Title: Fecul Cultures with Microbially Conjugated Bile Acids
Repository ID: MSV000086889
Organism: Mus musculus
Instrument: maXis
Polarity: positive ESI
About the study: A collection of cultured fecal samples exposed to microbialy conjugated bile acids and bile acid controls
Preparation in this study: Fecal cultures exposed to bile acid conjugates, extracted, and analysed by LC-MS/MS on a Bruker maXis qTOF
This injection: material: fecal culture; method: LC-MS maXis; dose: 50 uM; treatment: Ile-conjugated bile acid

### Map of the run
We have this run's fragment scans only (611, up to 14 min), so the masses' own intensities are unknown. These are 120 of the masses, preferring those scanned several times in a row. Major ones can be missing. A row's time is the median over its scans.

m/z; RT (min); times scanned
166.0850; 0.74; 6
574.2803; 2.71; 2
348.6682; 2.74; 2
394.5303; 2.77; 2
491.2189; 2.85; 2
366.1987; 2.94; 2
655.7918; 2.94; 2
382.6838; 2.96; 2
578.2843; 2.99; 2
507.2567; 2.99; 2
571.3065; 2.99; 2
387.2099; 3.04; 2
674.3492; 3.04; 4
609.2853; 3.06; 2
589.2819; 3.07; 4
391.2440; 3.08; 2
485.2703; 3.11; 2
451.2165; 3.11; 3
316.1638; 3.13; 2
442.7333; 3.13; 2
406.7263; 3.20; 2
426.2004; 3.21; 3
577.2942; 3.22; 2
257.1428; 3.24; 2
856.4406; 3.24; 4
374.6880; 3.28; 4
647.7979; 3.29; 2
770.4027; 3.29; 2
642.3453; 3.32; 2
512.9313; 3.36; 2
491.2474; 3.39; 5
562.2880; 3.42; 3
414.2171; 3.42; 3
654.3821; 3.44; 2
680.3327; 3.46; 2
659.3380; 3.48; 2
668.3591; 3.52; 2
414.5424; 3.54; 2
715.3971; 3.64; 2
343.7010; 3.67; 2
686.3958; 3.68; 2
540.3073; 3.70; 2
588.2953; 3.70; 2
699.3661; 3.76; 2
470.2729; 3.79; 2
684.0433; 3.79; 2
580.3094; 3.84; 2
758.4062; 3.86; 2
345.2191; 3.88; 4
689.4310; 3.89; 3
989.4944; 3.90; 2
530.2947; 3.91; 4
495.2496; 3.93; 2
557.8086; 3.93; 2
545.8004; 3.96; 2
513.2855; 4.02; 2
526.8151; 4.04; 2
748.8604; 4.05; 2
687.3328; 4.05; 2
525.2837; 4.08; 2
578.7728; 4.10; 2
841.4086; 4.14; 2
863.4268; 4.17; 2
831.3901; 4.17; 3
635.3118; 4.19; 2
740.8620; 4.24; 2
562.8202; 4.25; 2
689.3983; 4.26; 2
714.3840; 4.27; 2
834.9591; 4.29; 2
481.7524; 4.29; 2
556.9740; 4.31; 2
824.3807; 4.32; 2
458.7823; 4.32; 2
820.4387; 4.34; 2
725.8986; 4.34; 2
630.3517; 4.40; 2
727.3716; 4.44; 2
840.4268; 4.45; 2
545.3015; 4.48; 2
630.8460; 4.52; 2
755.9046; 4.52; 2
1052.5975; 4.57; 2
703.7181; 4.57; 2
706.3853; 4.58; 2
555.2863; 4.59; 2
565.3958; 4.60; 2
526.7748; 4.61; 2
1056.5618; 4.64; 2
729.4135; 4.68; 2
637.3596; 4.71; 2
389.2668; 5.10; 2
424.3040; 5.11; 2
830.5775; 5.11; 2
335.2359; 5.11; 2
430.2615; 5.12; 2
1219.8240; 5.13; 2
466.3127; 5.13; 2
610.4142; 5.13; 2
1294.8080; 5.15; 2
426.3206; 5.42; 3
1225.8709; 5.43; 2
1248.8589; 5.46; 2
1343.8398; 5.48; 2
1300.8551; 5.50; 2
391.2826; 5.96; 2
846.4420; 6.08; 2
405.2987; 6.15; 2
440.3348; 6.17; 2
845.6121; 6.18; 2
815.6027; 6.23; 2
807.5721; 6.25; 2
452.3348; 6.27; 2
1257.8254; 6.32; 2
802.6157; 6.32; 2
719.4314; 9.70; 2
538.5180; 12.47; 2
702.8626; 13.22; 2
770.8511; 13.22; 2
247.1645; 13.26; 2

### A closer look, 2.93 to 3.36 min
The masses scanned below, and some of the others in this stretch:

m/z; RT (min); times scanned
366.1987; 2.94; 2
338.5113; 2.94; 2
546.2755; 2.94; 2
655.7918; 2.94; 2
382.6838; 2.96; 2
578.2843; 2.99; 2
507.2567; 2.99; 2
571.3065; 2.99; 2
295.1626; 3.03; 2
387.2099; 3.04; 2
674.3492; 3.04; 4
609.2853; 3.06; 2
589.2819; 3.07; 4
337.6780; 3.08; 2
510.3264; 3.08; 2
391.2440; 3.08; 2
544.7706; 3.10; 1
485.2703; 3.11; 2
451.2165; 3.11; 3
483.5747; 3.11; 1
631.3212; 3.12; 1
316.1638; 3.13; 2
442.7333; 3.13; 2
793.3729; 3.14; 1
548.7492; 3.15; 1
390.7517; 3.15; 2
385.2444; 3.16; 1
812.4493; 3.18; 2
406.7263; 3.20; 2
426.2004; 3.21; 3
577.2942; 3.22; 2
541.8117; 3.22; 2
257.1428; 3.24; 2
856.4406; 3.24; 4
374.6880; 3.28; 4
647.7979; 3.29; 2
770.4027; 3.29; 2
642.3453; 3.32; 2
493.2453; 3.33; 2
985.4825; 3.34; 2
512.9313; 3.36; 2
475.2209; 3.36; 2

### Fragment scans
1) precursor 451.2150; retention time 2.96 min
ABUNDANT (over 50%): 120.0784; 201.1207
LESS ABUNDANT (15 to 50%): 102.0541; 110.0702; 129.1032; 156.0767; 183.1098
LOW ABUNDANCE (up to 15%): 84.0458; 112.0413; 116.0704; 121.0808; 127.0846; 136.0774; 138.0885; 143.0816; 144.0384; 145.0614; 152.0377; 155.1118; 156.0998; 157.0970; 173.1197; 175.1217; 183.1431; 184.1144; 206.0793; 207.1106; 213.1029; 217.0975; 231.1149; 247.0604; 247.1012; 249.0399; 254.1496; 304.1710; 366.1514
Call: C21H31N4O7+; most likely C21H30N4O7 as [M+H]+. No structure assigned. Estimated probability 0.85.
Candidates for C21H30N4O7 [M+H]+, with the chance of each: CC(C)C(NC(=O)C(N)CCC(=O)O)C(=O)NC(Cc1ccccc1)C(=O)NCC(=O)O (in silico): 0.09 | CC(C)C(NC(=O)C(N)CCC(=O)O)C(=O)NCC(=O)NC(Cc1ccccc1)C(=O)O (in silico): 0.04 | something else: 0.87
Fragment ions: m/z 366.1514 C18H24NO7+ loss of C3H7N3 | m/z 304.1710 C14H26NO6+ | m/z 249.0399 C12H9O6+ | m/z 247.1012 C8H15N4O5+ | m/z 231.1149 C18H15+ | m/z 213.1029 C13H13N2O+ | m/z 207.1106 C11H15N2O2+ | m/z 206.0793 C11H12NO3+ | m/z 201.1207 C9H17N2O3+ | m/z 183.1098 C9H15N2O2+ | m/z 175.1217 C11H15N2+ | m/z 157.0970 C7H13N2O2+ | m/z 156.0998 C8H14NO2+ | m/z 156.0767 C6H10N3O2+ | m/z 145.0614 C5H9N2O3+ | m/z 144.0384 C4H6N3O3+ | m/z 143.0816 C6H11N2O2+ | m/z 127.0846 C6H11N2O+ | m/z 120.0784 C8H10N+ | m/z 116.0704 C5H10NO2+ | m/z 110.0702 C5H8N3+ | m/z 102.0541 C4H8NO2+

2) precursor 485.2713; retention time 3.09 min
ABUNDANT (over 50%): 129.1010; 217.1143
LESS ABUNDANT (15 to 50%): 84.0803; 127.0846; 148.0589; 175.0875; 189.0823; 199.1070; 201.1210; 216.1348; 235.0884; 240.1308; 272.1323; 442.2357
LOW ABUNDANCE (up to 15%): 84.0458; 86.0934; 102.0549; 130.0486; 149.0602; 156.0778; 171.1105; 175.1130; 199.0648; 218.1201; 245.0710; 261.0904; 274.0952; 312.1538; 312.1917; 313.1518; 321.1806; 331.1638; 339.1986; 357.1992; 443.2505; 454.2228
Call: Fragments with one fitting formula: 102.0549 C4H8NO2+, 84.0803 C5H10N+.

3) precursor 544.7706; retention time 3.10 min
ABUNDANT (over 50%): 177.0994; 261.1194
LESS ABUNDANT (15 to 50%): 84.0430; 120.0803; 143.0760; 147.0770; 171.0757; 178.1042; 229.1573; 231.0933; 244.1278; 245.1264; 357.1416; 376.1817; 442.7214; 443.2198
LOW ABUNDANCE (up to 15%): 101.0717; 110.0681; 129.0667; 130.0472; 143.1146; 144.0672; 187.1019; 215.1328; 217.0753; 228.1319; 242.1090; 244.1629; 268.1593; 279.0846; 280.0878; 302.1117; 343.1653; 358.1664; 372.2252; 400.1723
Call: Fragments with one fitting formula: 120.0803 C8H10N+, 101.0717 C4H9N2O+.

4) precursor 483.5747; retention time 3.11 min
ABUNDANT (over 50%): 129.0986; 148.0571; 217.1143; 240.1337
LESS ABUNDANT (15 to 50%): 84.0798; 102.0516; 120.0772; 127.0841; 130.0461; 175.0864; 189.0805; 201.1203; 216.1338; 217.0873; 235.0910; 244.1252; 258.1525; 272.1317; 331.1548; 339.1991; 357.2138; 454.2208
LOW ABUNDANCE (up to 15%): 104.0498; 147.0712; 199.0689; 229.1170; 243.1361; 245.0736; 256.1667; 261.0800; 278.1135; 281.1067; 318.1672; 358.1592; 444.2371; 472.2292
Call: Fragments with one fitting formula: 84.0798 C5H10N+.

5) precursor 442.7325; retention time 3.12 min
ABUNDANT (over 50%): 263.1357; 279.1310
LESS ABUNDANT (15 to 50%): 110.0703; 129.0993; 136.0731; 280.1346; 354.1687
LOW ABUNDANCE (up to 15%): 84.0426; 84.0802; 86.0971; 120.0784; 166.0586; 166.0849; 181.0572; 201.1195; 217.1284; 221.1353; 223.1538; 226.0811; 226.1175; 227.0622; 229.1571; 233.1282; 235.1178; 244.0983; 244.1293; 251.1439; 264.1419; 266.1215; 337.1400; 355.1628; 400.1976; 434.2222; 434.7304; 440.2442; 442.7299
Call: Fragments with one fitting formula: 86.0971 C5H12N+, 84.0802 C5H10N+.

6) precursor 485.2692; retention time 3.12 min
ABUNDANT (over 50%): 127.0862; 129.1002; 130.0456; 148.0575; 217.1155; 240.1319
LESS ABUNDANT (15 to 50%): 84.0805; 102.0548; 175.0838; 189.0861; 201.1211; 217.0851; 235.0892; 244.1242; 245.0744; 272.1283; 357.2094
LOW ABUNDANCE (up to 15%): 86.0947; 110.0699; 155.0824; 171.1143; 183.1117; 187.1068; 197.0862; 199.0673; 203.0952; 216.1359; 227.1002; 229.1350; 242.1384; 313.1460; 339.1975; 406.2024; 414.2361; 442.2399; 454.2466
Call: Fragments with one fitting formula: 102.0548 C4H8NO2+, 86.0947 C5H12N+, 84.0805 C5H10N+.

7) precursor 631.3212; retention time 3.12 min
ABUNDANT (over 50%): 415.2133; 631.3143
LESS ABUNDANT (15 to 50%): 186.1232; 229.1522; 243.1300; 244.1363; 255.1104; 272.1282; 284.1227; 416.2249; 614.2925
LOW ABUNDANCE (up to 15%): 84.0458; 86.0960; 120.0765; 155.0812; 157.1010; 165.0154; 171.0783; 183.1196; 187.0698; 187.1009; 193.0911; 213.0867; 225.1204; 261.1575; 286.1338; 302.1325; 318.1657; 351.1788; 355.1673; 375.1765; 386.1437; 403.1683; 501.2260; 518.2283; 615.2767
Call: Ranked ion formulas (unconfirmed): C30H51N2O10S+, score 0.10. Precursor loses NH3 to 614.2925. Fragments with one fitting formula: 86.0960 C5H12N+.

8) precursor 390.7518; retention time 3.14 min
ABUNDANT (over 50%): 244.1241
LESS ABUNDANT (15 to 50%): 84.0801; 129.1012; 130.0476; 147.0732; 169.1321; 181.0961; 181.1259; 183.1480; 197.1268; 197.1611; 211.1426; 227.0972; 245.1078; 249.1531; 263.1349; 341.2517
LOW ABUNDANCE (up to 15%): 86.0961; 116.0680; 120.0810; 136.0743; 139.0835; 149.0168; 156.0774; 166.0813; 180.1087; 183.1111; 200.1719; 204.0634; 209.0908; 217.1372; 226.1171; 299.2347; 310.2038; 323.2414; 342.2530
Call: Fragments with one fitting formula: 116.0680 C5H10NO2+, 86.0961 C5H12N+, 84.0801 C5H10N+.

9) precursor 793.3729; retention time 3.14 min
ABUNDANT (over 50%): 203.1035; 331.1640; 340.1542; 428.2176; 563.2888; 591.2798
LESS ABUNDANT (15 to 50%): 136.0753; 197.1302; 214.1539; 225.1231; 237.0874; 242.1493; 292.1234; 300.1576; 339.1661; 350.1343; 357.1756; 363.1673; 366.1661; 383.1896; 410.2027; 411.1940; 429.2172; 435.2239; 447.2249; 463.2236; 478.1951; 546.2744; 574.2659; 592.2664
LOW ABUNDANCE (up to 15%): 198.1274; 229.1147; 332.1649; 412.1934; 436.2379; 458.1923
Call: Tentative composition C35H53N8O13+. Estimated probability 0.69.
Fragment ions: m/z 292.1234 C9H18N5O6+ | m/z 214.1539 C10H20N3O2+ | m/z 197.1302 C15H17+ | m/z 136.0753 C8H10NO+

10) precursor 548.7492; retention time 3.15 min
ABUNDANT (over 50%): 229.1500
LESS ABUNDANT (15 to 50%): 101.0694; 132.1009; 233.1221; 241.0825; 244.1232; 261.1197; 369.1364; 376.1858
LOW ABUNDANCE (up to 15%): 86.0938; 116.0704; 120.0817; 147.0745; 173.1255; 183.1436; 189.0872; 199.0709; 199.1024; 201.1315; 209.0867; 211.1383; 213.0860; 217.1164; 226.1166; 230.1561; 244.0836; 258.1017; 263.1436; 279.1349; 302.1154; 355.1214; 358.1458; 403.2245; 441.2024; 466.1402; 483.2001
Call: Fragments with one fitting formula: 116.0704 C5H10NO2+, 101.0694 C4H9N2O+.

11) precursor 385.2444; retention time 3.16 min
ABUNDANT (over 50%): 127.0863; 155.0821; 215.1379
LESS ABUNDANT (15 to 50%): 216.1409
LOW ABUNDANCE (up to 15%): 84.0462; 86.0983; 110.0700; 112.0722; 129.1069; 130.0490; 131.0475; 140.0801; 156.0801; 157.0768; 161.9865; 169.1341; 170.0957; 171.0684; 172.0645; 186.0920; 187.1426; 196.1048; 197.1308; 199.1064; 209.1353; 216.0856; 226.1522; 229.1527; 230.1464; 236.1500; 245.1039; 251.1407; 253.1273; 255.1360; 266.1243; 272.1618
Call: C18H33N4O5+; most likely C18H32N4O5 as [M+H]+. No structure assigned. A better scan would help confirm this. Estimated probability 0.71.
Fragment ions: m/z 272.1618 C17H22NO2+ | m/z 253.1273 C11H17N4O3+ | m/z 230.1464 C10H20N3O3+ | m/z 229.1527 C11H21N2O3+ | m/z 226.1522 C11H20N3O2+ | m/z 216.0856 C9H14NO5+ | m/z 215.1379 C10H19N2O3+ | m/z 199.1064 C9H15N2O3+ | m/z 197.1308 C15H17+ | m/z 196.1048 C9H14N3O2+ | m/z 187.1426 C9H19N2O2+ | m/z 186.0920 C12H12NO+ | m/z 170.0957 C12H12N+ | m/z 169.1341 C9H17N2O+ | m/z 156.0801 C11H10N+ | m/z 155.0821 C7H11N2O2+ | m/z 140.0801 C6H10N3O+ | m/z 131.0475 C9H7O+ | m/z 130.0490 C5H8NO3+ | m/z 127.0863 C6H11N2O+ | m/z 110.0700 C5H8N3+

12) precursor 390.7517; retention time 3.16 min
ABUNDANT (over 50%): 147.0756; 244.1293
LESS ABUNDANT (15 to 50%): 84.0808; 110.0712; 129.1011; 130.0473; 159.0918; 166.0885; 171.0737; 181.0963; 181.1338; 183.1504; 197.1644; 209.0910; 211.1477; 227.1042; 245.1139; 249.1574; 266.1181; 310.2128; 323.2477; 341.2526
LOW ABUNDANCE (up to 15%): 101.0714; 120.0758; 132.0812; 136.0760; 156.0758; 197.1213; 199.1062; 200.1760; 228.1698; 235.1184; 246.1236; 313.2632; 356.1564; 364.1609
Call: Fragments with one fitting formula: 101.0714 C4H9N2O+, 84.0808 C5H10N+.

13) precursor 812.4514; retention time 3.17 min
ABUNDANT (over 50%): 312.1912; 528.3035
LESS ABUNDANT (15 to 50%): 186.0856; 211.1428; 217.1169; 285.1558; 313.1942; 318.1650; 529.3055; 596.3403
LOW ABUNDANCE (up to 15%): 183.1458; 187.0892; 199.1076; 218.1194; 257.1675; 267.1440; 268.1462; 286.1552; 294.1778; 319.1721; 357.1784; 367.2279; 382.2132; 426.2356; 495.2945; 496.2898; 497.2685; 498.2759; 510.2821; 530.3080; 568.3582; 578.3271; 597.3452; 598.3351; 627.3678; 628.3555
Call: C36H62N9O12+; most likely C36H61N9O12 as [M+H]+. No structure assigned. Estimated probability 0.79.
Fragment ions: m/z 211.1428 C11H19N2O2+ | m/z 199.1076 C9H15N2O3+ | m/z 186.0856 C7H12N3O3+

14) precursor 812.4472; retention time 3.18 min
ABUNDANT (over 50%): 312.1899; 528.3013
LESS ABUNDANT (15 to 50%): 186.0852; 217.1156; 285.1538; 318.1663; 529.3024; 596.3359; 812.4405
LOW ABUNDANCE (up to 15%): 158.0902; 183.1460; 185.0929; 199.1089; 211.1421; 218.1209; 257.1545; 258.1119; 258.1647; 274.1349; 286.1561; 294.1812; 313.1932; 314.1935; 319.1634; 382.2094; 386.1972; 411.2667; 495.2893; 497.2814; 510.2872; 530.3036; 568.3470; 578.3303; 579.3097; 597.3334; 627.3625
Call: C36H62N9O12+; most likely C36H61N9O12 as [M+H]+. No structure assigned. Estimated probability 0.79.

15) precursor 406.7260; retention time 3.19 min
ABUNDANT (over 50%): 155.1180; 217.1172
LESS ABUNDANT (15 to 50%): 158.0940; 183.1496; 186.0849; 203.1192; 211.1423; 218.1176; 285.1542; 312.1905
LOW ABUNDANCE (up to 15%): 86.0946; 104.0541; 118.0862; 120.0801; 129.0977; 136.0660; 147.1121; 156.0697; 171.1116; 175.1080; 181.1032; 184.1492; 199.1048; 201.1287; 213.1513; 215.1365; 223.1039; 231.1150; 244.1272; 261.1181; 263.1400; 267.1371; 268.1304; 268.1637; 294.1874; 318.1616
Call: Fragments with one fitting formula: 118.0862 C5H12NO2+, 86.0946 C5H12N+.

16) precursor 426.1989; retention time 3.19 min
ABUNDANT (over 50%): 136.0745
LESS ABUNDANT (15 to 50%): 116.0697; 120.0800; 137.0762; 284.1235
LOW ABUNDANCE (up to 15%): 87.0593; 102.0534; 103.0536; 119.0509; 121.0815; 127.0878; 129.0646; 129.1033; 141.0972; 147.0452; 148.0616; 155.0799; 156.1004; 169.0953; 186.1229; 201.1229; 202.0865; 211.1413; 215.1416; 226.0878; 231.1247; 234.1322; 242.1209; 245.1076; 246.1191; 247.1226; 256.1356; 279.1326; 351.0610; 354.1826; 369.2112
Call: [M+H]+ of C23H27N3O5; a weak lead is Phe-Tyr-Pro, NC(Cc1ccccc1)C(=O)NC(Cc1ccc(O)cc1)C(=O)N1CCCC1C(=O)O or something close to it. Estimated probability 0.57.
Fragment ions: m/z 245.1076 C17H13N2+ | m/z 215.1416 C15H19O+ | m/z 211.1413 C11H19N2O2+ | m/z 202.0865 C12H12NO2+ | m/z 201.1229 C9H17N2O3+ | m/z 186.1229 C8H16N3O2+ | m/z 169.0953 C8H13N2O2+ | m/z 156.1004 C8H14NO2+ | m/z 155.0799 C7H11N2O2+ | m/z 136.0745 C8H10NO+ | m/z 120.0800 C8H10N+ | m/z 116.0697 C5H10NO2+ | m/z 103.0536 C8H7+ | m/z 102.0534 C4H8NO2+

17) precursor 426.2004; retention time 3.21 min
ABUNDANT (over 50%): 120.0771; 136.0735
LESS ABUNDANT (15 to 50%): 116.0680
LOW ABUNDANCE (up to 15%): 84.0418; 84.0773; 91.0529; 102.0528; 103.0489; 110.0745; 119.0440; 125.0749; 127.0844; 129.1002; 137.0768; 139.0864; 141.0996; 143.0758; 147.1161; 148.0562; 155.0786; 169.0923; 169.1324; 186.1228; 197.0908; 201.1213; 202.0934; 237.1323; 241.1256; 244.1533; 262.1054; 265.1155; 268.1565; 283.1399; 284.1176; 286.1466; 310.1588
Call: [M+H]+ of C23H27N3O5; a weak lead is Phe-Tyr-Pro, NC(Cc1ccccc1)C(=O)NC(Cc1ccc(O)cc1)C(=O)N1CCCC1C(=O)O or something close to it. Estimated probability 0.58.
Fragment ions: m/z 283.1399 C17H19N2O2+ | m/z 244.1533 C12H22NO4+ | m/z 201.1213 C9H17N2O3+ | m/z 186.1228 C8H16N3O2+ | m/z 169.1324 C9H17N2O+ | m/z 155.0786 C7H11N2O2+ | m/z 147.1161 C11H15+ | m/z 141.0996 C7H13N2O+ | m/z 139.0864 C7H11N2O+ | m/z 136.0735 C8H10NO+ | m/z 129.1002 C6H13N2O+ | m/z 127.0844 C6H11N2O+ | m/z 119.0440 C3H7N2O3+ | m/z 116.0680 C5H10NO2+ | m/z 103.0489 C3H7N2O2+ | m/z 102.0528 C4H8NO2+ | m/z 91.0529 C7H7+

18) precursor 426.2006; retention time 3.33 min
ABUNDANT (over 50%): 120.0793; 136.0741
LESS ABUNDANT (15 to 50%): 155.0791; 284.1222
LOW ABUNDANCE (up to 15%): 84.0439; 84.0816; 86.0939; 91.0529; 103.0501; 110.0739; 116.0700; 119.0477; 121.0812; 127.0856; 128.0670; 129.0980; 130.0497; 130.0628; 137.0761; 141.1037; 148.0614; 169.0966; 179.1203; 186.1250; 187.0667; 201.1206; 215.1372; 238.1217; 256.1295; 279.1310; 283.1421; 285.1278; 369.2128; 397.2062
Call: [M+H]+ of C23H27N3O5; a weak lead is Phe-Tyr-Pro, NC(Cc1ccccc1)C(=O)NC(Cc1ccc(O)cc1)C(=O)N1CCCC1C(=O)O or something close to it. Estimated probability 0.61.
Fragment ions: m/z 284.1222 C12H18N3O5+ | m/z 283.1421 C17H19N2O2+ | m/z 215.1372 C10H19N2O3+ | m/z 186.1250 C13H16N+ | m/z 169.0966 C8H13N2O2+ | m/z 155.0791 C7H11N2O2+ | m/z 136.0741 C8H10NO+ | m/z 127.0856 C6H11N2O+ | m/z 120.0793 C8H10N+ | m/z 116.0700 C5H10NO2+

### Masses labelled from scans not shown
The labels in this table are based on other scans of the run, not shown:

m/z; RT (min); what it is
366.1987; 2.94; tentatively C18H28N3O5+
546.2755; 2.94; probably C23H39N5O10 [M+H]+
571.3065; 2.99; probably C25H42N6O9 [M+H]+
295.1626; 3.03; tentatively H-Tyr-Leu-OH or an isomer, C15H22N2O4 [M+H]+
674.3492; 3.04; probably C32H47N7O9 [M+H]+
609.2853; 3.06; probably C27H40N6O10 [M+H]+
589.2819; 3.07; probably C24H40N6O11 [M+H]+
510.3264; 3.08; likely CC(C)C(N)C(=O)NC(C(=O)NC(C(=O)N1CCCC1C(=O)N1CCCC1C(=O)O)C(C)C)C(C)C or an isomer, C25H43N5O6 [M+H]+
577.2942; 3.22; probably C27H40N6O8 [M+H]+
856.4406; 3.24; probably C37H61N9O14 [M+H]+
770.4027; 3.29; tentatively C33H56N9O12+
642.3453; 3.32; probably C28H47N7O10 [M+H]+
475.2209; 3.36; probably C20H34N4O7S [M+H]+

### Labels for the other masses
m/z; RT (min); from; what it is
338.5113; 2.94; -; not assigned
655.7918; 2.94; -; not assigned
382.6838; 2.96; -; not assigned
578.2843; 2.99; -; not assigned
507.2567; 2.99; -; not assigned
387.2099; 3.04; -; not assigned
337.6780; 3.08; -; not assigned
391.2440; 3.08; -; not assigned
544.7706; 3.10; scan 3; not assigned
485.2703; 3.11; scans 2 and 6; not assigned
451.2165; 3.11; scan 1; probably C21H30N4O7 [M+H]+
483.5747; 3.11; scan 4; not assigned
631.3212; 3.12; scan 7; not assigned
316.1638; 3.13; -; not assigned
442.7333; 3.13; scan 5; not assigned
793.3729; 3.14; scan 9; tentatively C35H53N8O13+
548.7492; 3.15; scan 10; not assigned
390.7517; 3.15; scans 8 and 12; not assigned
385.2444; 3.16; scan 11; probably C18H32N4O5 [M+H]+
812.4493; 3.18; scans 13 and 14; probably C36H61N9O12 [M+H]+
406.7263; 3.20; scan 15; not assigned
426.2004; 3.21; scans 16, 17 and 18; tentatively Phe-Tyr-Pro or an isomer, C23H27N3O5 [M+H]+
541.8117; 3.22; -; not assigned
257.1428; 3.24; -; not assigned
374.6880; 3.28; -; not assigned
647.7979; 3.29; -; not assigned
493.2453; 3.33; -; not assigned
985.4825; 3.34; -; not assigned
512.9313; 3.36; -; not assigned